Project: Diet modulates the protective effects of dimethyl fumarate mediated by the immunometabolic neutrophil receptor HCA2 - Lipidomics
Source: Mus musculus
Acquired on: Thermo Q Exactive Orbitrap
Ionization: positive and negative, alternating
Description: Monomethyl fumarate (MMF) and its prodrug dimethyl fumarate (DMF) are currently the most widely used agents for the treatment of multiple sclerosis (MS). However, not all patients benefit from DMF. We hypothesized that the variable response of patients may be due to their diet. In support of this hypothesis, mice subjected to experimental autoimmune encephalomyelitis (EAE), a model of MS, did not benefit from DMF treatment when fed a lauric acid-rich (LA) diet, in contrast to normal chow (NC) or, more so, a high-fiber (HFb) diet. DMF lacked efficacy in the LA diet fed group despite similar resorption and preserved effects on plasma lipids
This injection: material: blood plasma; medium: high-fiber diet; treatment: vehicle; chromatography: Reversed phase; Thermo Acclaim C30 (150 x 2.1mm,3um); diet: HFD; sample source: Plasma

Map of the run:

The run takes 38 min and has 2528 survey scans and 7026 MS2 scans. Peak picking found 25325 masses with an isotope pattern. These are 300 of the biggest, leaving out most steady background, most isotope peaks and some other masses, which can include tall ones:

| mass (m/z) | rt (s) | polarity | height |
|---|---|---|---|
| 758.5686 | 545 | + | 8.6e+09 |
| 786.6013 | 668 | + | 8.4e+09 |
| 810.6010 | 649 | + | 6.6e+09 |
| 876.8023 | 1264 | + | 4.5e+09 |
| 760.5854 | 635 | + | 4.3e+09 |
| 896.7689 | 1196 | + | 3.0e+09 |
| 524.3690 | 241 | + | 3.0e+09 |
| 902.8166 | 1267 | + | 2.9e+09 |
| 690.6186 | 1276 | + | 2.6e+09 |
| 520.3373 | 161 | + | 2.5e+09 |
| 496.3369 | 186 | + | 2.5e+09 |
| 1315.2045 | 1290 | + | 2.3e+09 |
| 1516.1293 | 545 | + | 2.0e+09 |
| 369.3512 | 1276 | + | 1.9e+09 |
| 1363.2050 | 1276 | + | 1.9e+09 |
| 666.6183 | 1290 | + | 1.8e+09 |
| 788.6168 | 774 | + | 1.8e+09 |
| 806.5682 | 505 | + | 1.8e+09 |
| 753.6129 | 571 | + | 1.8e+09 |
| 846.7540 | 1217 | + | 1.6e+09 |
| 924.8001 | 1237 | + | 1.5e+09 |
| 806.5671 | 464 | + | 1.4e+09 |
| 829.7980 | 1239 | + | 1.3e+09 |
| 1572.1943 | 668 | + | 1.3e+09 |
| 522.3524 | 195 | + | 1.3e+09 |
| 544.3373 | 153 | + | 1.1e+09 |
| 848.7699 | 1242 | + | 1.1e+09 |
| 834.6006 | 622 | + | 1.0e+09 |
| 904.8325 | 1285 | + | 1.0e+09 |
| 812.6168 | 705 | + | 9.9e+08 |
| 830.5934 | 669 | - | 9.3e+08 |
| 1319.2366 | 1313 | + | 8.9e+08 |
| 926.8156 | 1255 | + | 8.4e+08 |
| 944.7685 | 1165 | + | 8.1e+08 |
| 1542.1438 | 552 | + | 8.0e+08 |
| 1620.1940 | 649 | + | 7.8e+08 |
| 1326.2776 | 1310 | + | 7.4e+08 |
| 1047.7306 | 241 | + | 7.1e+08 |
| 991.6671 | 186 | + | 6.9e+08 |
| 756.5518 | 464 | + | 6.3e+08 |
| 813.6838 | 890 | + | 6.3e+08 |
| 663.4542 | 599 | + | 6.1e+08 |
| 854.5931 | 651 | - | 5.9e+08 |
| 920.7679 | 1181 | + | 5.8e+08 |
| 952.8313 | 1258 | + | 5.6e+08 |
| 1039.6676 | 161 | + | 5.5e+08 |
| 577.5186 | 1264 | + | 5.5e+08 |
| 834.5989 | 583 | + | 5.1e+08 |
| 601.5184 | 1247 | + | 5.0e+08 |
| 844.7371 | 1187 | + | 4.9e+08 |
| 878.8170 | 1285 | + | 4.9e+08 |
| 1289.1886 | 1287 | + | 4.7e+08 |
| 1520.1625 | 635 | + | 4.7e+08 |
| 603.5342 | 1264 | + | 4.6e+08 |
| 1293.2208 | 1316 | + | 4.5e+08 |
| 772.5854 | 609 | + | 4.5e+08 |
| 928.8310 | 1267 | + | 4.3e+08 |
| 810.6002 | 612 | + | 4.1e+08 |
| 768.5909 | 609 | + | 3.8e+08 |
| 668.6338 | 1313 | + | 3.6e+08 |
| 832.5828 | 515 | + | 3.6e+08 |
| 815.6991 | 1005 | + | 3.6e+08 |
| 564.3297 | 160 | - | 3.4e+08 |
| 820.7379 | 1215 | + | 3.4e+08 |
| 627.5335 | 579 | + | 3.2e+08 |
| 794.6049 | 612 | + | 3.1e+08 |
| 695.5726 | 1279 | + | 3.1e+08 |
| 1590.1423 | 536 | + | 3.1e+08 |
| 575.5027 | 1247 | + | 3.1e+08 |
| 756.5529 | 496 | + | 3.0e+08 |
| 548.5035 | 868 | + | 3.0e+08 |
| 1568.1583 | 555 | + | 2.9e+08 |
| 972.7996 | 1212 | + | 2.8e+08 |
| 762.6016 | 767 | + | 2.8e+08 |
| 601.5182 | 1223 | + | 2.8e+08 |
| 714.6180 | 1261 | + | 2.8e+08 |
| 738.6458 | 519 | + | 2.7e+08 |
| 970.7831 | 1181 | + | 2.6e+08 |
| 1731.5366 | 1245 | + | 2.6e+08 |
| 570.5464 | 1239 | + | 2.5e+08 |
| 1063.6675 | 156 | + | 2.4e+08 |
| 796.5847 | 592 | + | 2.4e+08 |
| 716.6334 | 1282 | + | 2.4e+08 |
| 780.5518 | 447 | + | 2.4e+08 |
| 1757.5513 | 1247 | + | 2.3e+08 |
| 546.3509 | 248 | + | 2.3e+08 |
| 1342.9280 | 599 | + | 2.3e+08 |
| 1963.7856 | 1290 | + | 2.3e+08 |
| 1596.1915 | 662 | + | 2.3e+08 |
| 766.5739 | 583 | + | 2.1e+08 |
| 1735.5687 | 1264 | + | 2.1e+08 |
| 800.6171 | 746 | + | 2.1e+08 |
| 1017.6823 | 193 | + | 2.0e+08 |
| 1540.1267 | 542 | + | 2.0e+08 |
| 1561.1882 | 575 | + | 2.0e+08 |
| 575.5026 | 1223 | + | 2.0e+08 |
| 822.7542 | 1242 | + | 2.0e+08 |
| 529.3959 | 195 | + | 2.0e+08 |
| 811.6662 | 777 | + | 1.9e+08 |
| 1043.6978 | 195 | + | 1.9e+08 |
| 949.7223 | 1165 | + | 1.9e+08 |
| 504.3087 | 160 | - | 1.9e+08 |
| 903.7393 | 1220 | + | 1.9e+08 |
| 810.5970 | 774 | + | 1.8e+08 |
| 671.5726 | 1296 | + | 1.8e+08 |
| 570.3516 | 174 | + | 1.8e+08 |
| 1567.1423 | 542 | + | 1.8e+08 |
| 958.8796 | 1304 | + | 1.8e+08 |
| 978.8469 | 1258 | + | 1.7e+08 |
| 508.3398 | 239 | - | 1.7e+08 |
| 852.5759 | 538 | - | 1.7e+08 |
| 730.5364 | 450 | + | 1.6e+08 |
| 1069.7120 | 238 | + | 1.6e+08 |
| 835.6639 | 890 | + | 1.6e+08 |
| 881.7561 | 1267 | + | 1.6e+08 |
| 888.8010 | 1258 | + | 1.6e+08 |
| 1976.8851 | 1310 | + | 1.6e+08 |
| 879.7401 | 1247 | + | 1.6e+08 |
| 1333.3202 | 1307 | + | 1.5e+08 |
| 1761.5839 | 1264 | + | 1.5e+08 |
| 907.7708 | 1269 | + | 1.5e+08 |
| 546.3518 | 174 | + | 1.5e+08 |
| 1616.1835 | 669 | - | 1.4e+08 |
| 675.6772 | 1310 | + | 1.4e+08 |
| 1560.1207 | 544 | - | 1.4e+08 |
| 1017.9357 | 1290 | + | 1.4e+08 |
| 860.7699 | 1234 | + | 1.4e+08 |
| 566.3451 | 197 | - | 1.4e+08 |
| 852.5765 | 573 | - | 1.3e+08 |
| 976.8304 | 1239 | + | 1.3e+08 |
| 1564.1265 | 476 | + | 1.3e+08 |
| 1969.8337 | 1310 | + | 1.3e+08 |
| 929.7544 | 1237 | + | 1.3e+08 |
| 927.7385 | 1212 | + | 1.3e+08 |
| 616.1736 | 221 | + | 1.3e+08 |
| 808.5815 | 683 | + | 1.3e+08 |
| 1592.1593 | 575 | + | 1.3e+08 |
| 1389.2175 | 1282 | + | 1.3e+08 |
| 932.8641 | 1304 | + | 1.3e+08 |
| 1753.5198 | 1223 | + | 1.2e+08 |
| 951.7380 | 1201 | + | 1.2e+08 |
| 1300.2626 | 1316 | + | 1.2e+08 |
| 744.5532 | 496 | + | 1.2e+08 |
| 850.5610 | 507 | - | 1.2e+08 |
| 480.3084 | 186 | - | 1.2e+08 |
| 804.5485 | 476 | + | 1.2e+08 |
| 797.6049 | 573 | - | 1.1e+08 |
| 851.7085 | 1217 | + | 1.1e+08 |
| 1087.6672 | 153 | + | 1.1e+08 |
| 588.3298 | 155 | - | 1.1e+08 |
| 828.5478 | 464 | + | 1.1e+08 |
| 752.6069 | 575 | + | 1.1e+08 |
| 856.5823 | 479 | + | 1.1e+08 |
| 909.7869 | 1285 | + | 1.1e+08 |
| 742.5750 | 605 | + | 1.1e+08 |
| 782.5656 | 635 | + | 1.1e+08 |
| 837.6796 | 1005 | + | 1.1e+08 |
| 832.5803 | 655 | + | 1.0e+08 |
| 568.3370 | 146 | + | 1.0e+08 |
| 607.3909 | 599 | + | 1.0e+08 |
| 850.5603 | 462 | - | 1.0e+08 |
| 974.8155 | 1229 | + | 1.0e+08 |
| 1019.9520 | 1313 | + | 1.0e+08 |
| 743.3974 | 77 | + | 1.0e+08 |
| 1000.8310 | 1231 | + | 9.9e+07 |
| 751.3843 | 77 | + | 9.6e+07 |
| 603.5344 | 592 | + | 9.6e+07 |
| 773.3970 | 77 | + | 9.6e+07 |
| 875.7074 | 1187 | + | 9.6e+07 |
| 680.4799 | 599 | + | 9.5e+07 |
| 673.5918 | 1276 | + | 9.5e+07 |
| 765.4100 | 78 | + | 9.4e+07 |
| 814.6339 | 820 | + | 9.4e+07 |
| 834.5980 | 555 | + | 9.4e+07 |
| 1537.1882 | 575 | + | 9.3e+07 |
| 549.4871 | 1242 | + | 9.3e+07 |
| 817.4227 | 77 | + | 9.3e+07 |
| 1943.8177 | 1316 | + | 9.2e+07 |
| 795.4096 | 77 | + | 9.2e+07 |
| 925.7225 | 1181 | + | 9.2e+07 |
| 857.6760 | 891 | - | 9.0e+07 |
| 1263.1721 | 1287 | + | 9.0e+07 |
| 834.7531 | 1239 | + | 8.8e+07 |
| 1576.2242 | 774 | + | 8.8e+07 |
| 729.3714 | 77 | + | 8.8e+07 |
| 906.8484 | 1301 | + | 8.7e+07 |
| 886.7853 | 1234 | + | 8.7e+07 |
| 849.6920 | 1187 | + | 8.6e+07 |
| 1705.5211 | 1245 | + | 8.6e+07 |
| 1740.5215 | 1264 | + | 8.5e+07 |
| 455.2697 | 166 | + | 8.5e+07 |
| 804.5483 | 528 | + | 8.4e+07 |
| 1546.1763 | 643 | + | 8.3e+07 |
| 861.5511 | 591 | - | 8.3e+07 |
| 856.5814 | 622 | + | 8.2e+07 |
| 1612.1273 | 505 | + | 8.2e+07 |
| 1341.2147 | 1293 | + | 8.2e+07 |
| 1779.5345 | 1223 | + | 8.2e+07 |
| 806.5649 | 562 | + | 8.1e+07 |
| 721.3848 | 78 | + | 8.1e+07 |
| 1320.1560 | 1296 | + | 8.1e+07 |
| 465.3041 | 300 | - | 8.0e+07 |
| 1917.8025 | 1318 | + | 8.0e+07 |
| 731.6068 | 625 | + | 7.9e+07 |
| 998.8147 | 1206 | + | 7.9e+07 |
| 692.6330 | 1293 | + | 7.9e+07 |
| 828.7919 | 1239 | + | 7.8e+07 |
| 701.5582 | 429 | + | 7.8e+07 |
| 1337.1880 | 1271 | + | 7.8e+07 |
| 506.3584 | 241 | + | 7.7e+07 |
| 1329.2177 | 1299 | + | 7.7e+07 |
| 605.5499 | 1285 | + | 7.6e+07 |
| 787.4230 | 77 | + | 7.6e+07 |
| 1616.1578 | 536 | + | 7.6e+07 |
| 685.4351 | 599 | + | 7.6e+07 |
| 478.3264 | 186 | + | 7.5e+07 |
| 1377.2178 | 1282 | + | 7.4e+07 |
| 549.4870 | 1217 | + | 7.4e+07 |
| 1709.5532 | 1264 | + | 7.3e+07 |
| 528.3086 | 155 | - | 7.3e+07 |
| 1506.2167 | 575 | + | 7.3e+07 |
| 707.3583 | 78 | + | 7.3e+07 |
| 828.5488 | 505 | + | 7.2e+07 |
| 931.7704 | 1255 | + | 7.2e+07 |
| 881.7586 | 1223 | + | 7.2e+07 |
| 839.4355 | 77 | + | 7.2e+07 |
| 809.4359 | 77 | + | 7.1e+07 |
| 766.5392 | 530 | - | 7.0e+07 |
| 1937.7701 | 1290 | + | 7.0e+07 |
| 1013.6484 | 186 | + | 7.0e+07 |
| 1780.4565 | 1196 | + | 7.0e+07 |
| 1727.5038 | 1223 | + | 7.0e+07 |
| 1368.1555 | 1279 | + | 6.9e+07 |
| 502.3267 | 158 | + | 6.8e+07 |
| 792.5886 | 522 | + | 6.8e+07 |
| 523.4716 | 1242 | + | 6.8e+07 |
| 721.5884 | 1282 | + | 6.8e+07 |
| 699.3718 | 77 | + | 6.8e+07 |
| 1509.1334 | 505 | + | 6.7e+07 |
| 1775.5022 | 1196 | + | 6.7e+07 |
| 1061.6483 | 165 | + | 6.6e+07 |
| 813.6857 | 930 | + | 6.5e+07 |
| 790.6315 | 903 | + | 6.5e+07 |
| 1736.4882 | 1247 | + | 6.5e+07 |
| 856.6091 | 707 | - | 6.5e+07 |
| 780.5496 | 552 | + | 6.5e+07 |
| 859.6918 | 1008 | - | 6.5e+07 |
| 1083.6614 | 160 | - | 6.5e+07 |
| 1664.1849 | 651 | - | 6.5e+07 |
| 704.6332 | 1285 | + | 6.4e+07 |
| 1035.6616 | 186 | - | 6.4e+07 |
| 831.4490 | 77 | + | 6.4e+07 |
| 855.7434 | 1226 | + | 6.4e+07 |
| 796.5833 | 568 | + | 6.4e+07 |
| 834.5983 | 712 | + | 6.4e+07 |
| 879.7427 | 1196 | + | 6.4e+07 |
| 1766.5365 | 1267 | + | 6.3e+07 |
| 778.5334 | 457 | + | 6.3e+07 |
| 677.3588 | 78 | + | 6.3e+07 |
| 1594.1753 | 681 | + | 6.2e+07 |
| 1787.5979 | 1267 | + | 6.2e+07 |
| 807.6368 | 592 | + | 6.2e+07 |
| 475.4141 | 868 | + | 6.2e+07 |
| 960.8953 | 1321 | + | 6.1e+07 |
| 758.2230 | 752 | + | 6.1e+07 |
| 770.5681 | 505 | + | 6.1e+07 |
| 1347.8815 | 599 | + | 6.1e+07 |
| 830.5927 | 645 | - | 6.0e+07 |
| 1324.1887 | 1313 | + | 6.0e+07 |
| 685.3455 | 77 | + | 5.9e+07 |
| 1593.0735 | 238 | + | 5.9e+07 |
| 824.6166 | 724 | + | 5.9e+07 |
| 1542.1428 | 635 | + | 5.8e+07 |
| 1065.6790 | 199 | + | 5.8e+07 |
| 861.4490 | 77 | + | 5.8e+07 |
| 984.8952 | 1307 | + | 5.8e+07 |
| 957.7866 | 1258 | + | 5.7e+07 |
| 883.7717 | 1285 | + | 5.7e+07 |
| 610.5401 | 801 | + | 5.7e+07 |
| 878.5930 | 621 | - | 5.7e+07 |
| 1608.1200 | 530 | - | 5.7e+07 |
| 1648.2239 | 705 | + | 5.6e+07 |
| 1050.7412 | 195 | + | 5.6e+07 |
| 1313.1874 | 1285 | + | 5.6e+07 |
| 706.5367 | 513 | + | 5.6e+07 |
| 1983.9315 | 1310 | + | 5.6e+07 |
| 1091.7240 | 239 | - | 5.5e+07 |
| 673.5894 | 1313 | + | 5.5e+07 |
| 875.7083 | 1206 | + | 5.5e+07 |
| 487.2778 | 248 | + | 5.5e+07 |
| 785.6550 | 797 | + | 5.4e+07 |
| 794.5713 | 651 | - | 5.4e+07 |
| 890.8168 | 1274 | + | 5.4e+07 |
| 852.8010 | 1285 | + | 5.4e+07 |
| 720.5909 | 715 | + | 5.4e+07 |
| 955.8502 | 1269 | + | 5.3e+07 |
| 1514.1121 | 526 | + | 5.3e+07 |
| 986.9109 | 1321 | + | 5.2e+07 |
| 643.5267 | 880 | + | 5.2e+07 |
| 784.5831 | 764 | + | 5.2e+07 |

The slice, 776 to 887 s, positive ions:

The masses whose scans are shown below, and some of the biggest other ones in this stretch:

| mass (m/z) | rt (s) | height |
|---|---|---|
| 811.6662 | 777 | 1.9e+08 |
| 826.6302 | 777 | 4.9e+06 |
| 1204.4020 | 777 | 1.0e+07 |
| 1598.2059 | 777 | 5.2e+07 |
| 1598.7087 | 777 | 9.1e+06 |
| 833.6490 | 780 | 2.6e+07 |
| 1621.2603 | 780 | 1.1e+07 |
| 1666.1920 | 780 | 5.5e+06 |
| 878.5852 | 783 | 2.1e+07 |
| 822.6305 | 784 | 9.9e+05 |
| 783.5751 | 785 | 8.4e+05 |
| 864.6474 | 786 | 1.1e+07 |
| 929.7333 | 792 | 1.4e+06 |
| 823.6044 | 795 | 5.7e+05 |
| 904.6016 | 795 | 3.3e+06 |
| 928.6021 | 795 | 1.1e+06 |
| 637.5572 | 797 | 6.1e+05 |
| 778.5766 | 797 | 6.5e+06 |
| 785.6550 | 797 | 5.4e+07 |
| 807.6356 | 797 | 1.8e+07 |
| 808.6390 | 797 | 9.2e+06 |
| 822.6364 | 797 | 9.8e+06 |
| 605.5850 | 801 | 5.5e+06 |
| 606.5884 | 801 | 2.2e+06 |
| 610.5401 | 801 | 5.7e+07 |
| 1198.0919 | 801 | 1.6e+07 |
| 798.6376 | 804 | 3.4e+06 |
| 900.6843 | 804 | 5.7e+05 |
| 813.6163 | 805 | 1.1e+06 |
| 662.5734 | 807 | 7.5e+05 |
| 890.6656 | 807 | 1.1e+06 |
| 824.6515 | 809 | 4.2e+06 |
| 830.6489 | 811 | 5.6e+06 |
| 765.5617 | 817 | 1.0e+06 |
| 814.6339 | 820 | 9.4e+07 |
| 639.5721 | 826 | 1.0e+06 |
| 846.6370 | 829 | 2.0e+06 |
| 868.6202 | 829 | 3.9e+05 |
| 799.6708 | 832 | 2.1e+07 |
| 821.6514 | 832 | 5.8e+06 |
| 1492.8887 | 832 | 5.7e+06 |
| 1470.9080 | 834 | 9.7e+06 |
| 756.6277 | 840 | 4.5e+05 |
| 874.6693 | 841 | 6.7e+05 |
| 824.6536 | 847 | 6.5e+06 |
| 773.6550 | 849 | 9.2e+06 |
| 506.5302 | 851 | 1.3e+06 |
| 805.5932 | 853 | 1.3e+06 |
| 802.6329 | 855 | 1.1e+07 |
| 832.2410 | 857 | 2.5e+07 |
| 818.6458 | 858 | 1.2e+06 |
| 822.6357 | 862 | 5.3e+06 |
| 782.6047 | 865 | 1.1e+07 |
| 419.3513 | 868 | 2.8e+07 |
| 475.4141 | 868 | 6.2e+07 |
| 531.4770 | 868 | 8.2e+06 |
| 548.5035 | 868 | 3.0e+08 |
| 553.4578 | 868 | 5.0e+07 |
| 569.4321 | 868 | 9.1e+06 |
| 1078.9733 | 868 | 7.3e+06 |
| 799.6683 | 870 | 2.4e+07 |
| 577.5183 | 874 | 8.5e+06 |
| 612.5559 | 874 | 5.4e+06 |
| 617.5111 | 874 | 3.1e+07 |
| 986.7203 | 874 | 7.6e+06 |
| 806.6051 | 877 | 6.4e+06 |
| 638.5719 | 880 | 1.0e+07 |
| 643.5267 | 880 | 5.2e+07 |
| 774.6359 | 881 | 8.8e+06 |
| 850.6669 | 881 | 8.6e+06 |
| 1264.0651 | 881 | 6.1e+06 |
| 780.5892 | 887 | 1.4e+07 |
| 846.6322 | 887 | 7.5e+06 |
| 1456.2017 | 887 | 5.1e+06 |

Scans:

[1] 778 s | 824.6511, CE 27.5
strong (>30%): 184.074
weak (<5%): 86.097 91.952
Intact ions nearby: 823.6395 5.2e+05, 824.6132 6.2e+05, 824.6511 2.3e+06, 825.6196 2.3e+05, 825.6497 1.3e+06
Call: Lipid: PC O-40:4 (C48H90NO7P, [M+H]+).
Peaks:
- 184.074: C5H15NO4P+

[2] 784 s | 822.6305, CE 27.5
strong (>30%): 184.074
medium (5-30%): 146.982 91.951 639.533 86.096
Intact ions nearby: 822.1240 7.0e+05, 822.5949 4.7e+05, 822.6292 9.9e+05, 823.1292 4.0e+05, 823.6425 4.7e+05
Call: C48H89NO7P+; most likely C48H88NO7P as [M+H]+. No structure assigned. (p = 0.77).
Peaks:
- 86.096: C5H12N+
- 184.074: C5H15NO4P+

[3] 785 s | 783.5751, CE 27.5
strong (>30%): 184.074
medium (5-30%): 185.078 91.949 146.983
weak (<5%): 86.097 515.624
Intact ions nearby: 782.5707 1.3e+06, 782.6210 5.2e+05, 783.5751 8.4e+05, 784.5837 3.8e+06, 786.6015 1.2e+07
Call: Best ion formula, uncertain: C42H82NNaO8P+. What was isolated is the M+1 isotope of that ion. (p = 0.56)

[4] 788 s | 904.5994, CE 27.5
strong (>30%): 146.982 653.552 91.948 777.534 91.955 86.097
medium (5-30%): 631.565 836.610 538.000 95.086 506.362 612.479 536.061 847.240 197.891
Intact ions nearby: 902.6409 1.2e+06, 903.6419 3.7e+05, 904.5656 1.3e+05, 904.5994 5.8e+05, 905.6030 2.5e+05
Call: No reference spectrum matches. No confident formula. Small ions: 95.086 C7H11+, 86.097 C5H12N+. Often a marker: 86.097 (leucine or isoleucine immonium); isomers are possible.

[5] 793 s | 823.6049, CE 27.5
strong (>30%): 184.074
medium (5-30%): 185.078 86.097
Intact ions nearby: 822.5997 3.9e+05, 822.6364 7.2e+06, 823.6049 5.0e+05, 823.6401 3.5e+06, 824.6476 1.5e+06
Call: Probably SM 40:2;O2, C45H89N2O6P, as [M+K]+. This ion alone may not settle the call. (p = 0.71) The spectrum may be mixed.
Peaks:
- 86.097: C5H12N+

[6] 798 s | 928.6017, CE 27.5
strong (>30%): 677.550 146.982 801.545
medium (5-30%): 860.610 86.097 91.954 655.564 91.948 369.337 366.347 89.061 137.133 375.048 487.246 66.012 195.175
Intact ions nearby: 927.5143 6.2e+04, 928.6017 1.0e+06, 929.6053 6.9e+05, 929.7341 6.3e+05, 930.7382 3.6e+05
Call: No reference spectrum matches. No confident formula. Small ions: 137.133 C10H17+, 89.061 C4H9O2+, 86.097 C5H12N+. Often a marker: 86.097 (leucine or isoleucine immonium); isomers are possible.

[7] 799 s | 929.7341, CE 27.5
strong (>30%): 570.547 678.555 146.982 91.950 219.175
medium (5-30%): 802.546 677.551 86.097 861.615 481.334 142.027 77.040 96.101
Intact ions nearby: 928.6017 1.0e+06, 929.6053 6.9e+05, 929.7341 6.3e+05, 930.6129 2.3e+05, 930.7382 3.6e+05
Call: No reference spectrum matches. No confident formula. Small ions: 86.097 C5H12N+, 77.040 C6H5+. Often a marker: 86.097 (leucine or isoleucine immonium); isomers are possible. The spectrum may be mixed.

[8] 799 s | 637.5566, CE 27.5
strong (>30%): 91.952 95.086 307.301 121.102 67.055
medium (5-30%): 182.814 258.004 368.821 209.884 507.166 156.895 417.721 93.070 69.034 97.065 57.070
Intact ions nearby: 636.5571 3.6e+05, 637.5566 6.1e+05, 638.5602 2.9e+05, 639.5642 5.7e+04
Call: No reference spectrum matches. No confident formula. Small ions: 121.102 C9H13+, 95.086 C7H11+, 93.070 C7H9+, 67.055 C5H7+, 57.070 C4H9+.

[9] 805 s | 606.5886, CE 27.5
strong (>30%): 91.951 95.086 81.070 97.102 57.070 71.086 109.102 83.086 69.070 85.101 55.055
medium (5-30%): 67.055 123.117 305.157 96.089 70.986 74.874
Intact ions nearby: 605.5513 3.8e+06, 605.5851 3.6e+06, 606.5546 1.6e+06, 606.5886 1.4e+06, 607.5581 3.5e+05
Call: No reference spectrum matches. No confident formula. Small ions: 123.117 C9H15+, 109.102 C8H13+, 97.102 C7H13+, 95.086 C7H11+, 85.101 C6H13+, 83.086 C6H11+, 81.070 C6H9+, 71.086 C5H11+, 69.070 C5H9+, 67.055 C5H7+, 57.070 C4H9+, 55.055 C4H7+. The spectrum may be mixed.

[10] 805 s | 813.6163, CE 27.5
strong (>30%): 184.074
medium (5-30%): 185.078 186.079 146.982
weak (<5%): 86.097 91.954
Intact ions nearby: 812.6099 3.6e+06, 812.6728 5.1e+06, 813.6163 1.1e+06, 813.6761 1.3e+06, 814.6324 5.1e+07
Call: [M+H]+ of PC 38:3, C46H86NO8P. What was isolated is the M+1 isotope of that ion. (p = 0.91) The spectrum may be mixed.

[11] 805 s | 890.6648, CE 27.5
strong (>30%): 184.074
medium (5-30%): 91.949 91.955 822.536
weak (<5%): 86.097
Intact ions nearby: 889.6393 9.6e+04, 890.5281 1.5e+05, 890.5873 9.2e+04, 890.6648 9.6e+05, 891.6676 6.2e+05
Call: Probably PC 44:6, C52H92NO8P, as [M+H]+. A better scan would help confirm this. (p = 0.75).
Peaks:
- 184.074: C5H15NO4P+

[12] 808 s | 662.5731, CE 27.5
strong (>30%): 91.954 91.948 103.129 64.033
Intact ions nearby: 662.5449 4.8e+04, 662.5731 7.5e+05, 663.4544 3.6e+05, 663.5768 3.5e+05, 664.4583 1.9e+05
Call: Reads as inorganic or metal-containing ion. (p = 0.65)

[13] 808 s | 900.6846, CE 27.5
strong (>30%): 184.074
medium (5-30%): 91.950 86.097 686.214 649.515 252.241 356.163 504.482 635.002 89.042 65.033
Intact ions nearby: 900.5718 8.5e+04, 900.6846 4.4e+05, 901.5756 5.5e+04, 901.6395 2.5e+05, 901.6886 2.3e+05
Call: C54H95NO7P+; most likely C54H94NO7P as [M+H]+. No structure assigned. (p = 0.80).
Peaks:
- 86.097: C5H12N+
- 184.074: C5H15NO4P+
- 504.482: C33H62NO2+

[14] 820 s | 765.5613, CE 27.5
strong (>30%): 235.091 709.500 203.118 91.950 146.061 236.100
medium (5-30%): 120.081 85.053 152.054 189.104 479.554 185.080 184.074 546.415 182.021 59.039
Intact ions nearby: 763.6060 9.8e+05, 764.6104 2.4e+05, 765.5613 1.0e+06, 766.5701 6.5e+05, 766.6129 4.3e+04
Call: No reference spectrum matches. No confident formula. Precursor loses C4H8 to 709.500. Small ions: 120.081 C8H10N+. Often a marker: 120.081 (phenylalanine immonium); isomers are possible.

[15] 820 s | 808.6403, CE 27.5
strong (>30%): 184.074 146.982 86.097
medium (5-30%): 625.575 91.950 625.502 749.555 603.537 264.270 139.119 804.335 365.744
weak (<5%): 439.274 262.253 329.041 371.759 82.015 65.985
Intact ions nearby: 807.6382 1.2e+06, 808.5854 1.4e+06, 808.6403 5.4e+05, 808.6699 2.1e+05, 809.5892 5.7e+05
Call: Composition C45H89N2NaO6P+; not identified further. What was isolated is the M+1 isotope of that ion. (p = 0.94) The spectrum may be mixed.

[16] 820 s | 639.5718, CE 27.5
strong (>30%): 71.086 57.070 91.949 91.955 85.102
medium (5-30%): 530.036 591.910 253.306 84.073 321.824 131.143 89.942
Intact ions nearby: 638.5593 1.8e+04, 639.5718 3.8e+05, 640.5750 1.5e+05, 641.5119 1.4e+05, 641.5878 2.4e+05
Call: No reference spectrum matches. No confident formula. Small ions: 131.143 C8H19O+, 85.102 C6H13+, 71.086 C5H11+, 57.070 C4H9+.

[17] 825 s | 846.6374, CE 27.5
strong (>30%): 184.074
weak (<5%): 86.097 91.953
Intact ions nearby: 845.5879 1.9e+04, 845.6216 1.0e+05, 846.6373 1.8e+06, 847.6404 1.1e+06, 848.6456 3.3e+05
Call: C50H89NO7P+; most likely C50H88NO7P as [M+H]+. No structure assigned. (p = 0.93). Likely class: Glycerophospholipids. A better scan would help confirm this.
Peaks:
- 184.074: C5H15NO4P+

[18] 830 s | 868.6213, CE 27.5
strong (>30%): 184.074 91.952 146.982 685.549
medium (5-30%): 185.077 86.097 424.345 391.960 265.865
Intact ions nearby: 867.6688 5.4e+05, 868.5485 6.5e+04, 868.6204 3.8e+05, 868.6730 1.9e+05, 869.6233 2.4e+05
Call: Comes out with scan 17, and the two masses fit one molecule, C50H88NO7P, as [M+H]+ there and [M+Na]+ here. That would make the ion C50H88NNaO7P+.
Peaks:
- 86.097: C5H12N+
- 146.982: C2H5NaO4P+

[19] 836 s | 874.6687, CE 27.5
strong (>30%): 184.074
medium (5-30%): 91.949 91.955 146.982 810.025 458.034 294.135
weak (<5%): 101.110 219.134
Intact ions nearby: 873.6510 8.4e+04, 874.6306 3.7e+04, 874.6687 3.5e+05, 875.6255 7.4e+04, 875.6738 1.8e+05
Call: C52H93NO7P+; most likely C52H92NO7P as [M+H]+. No structure assigned. (p = 0.70).
Peaks:
- 184.074: C5H15NO4P+

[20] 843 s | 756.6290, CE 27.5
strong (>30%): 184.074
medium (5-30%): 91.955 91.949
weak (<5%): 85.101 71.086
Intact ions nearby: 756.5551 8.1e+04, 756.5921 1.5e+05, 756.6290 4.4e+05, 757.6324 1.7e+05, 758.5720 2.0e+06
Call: Best ion formula, uncertain: C44H87NO6P+. (p = 0.79).
Peaks:
- 85.101: C6H13+
- 184.074: C5H15NO4P+

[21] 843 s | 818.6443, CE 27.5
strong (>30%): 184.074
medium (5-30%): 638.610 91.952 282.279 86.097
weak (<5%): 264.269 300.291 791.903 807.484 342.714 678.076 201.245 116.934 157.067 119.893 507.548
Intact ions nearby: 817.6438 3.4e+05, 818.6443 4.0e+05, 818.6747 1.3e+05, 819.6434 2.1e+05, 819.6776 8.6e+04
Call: Best ion formula, uncertain: C47H90NNaO6P+. This ion alone may not settle the call. (p = 0.89).
Peaks:
- 86.097: C5H12N+
- 282.279: C18H36NO+

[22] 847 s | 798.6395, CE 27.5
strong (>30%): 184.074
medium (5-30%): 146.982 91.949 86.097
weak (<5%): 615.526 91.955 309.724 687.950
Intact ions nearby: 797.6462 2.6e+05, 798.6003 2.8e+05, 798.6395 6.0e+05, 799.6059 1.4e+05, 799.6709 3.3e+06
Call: C46H89NO7P+; most likely C46H88NO7P as [M+H]+. No structure assigned. (p = 0.81). Likely class: Glycerophospholipids. A better scan would help confirm this.
Peaks:
- 86.097: C5H12N+
- 184.074: C5H15NO4P+

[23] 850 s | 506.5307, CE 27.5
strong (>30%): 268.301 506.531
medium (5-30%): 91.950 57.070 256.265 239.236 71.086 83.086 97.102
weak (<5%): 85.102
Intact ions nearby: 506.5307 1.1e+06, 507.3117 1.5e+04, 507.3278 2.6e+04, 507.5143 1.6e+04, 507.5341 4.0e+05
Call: Tentatively N-[(Z)-octadec-9-enyl]hexadecanamide, CCCCCCCCC=CCCCCCCCCNC(=O)CCCCCCCCCCCCCCC or a related isomer (C34H67NO, [M+H]+). (p = 0.59).
Peaks:
- 57.070: C4H9+
- 71.086: C5H11+
- 83.086: C6H11+
- 97.102: C7H13+
- 239.236: C16H31O+
- 256.265: C16H34NO+
- 268.301: C18H38N+
- 506.531: precursor

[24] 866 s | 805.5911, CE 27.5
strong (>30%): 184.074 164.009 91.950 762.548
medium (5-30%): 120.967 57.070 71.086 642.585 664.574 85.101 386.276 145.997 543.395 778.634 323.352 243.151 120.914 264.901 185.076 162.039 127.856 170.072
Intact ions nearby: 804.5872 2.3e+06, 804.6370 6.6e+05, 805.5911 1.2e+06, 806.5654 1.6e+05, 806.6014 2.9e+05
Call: Composition C47H83NO7P+; not identified further. What was isolated is the M+1 isotope of that ion. (p = 0.93)

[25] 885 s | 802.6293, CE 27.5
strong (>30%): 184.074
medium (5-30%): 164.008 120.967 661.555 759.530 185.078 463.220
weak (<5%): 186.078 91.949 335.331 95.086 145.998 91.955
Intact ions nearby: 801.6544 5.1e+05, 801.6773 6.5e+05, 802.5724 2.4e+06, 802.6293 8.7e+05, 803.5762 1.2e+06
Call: Probably PC 37:1, C45H88NO8P, as [M+H]+. (p = 0.72) The spectrum may be mixed.
Peaks:
- 184.074: C5H15NO4P+
- 335.331: C23H43O+
- 661.555: C38H78O6P+ loss of C7H11NO2

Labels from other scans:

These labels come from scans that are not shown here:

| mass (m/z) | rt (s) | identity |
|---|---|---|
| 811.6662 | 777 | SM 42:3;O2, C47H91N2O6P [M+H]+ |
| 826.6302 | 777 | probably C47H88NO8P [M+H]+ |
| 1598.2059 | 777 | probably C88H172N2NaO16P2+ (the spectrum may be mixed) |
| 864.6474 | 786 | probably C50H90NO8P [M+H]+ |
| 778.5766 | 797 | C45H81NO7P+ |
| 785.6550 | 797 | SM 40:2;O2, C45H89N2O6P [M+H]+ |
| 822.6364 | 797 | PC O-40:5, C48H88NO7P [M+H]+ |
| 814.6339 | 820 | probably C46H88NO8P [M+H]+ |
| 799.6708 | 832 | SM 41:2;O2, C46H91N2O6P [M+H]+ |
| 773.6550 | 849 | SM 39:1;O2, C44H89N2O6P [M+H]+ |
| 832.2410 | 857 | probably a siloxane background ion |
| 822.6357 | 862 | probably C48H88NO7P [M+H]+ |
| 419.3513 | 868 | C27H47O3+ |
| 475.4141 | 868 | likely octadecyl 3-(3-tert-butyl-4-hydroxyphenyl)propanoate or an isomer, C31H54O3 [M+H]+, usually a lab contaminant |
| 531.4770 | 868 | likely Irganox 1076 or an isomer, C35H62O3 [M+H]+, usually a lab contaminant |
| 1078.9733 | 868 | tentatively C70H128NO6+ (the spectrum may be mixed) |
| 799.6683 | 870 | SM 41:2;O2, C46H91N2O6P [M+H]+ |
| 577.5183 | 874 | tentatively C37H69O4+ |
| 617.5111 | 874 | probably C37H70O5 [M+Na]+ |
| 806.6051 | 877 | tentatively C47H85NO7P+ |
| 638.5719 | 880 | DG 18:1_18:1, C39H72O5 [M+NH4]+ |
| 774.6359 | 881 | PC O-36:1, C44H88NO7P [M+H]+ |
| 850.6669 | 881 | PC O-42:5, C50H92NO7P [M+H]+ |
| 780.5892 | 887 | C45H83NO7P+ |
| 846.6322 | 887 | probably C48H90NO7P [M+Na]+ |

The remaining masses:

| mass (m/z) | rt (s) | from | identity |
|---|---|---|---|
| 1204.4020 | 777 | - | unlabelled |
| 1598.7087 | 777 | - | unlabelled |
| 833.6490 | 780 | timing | probably [M+Na]+ of the molecule that gives 811.6662 (SM 42:3;O2) |
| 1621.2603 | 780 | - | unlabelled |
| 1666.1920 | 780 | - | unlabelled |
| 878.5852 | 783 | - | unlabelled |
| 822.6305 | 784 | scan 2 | probably C48H88NO7P [M+H]+ |
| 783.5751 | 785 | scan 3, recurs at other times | perhaps an isotope peak of C42H82NNaO8P+ (perhaps background, or a peak's tail) |
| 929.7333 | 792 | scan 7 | unlabelled |
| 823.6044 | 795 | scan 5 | likely SM 40:2;O2, C45H89N2O6P [M+K]+ (the spectrum may be mixed) |
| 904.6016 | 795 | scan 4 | unlabelled |
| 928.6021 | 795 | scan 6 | unlabelled |
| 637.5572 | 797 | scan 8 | unlabelled |
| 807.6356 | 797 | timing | probably [M+Na]+ of the molecule that gives 785.6550 (SM 40:2;O2) |
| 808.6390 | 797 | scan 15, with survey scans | probably an isotope peak of 807.6356 |
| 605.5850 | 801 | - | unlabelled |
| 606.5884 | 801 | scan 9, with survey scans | probably an isotope peak of 605.5850 |
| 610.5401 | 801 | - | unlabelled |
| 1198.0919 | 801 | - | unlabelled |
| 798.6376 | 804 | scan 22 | probably C46H88NO7P [M+H]+ |
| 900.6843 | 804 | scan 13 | probably C54H94NO7P [M+H]+ |
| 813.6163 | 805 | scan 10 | perhaps an isotope peak of C46H87NO8P+ |
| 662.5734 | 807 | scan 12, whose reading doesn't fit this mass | unlabelled |
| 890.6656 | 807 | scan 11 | likely PC 44:6, C52H92NO8P [M+H]+ |
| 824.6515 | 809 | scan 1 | PC O-40:4, C48H90NO7P [M+H]+ |
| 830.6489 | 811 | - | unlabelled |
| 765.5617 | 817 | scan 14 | unlabelled |
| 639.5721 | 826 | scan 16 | unlabelled |
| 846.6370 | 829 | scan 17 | probably C50H88NO7P [M+H]+ |
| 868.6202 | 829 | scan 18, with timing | probably [M+Na]+ of the molecule that gives 846.6370 (C50H88NO7P) |
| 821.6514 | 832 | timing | probably [M+Na]+ of the molecule that gives 799.6708 (SM 41:2;O2) |
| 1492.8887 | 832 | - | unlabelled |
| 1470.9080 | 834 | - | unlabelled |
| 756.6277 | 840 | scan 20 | tentatively C44H87NO6P+ |
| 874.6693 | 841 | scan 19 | probably C52H92NO7P [M+H]+ |
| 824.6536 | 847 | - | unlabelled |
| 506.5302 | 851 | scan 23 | tentatively N-[(Z)-octadec-9-enyl]hexadecanamide or an isomer, C34H67NO [M+H]+ |
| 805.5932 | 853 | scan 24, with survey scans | probably an isotope peak of 804.5898 |
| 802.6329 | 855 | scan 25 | likely PC 37:1, C45H88NO8P [M+H]+ (the spectrum may be mixed) |
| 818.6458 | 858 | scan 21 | tentatively C47H90NNaO6P+ |
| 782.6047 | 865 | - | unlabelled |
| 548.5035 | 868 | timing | probably [M+NH4]+ of the molecule that gives 531.4770 (likely Irganox 1076 or an isomer), usually a lab contaminant |
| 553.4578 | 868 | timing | probably [M+Na]+ of the molecule that gives 531.4770 (likely Irganox 1076 or an isomer), usually a lab contaminant |
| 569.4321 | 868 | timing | probably [M+K]+ of the molecule that gives 531.4770 (likely Irganox 1076 or an isomer), usually a lab contaminant |
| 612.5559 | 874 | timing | probably [M+NH4]+ of the molecule that gives 617.5111 (C37H70O5) |
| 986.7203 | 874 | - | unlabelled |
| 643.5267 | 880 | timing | probably [M+Na]+ of the molecule that gives 638.5719 (DG 18:1_18:1) |
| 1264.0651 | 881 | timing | probably [2M+Na]+ of the molecule that gives 638.5719 (DG 18:1_18:1) |
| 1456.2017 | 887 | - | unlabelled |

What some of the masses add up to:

- At 777 s, 2 masses probably come from one molecule, SM 42:3;O2 (C47H91N2O6P): 811.6662 [M+H]+ and 833.6490 [M+Na]+.
- At 797 s, 2 masses probably come from one molecule, SM 40:2;O2 (C45H89N2O6P): 785.6550 [M+H]+ and 807.6356 [M+Na]+.
- At 829 s, 2 masses probably come from one molecule, C50H88NO7P: 846.6370 [M+H]+ and 868.6202 [M+Na]+.
- At 832 s, 2 masses probably come from one molecule, SM 41:2;O2 (C46H91N2O6P): 799.6708 [M+H]+ and 821.6514 [M+Na]+.
- At 868 s, 4 masses probably come from one molecule, likely Irganox 1076 or an isomer (C35H62O3), usually a lab contaminant: 531.4770 [M+H]+, 553.4578 [M+Na]+, 548.5035 [M+NH4]+ and 569.4321 [M+K]+.
- At 874 s, 2 masses probably come from one molecule, C37H70O5: 617.5111 [M+Na]+ and 612.5559 [M+NH4]+.
- At 880 s, 3 masses probably come from one molecule, DG 18:1_18:1 (C39H72O5): 638.5719 [M+NH4]+, 643.5267 [M+Na]+ and 1264.0651 [2M+Na]+.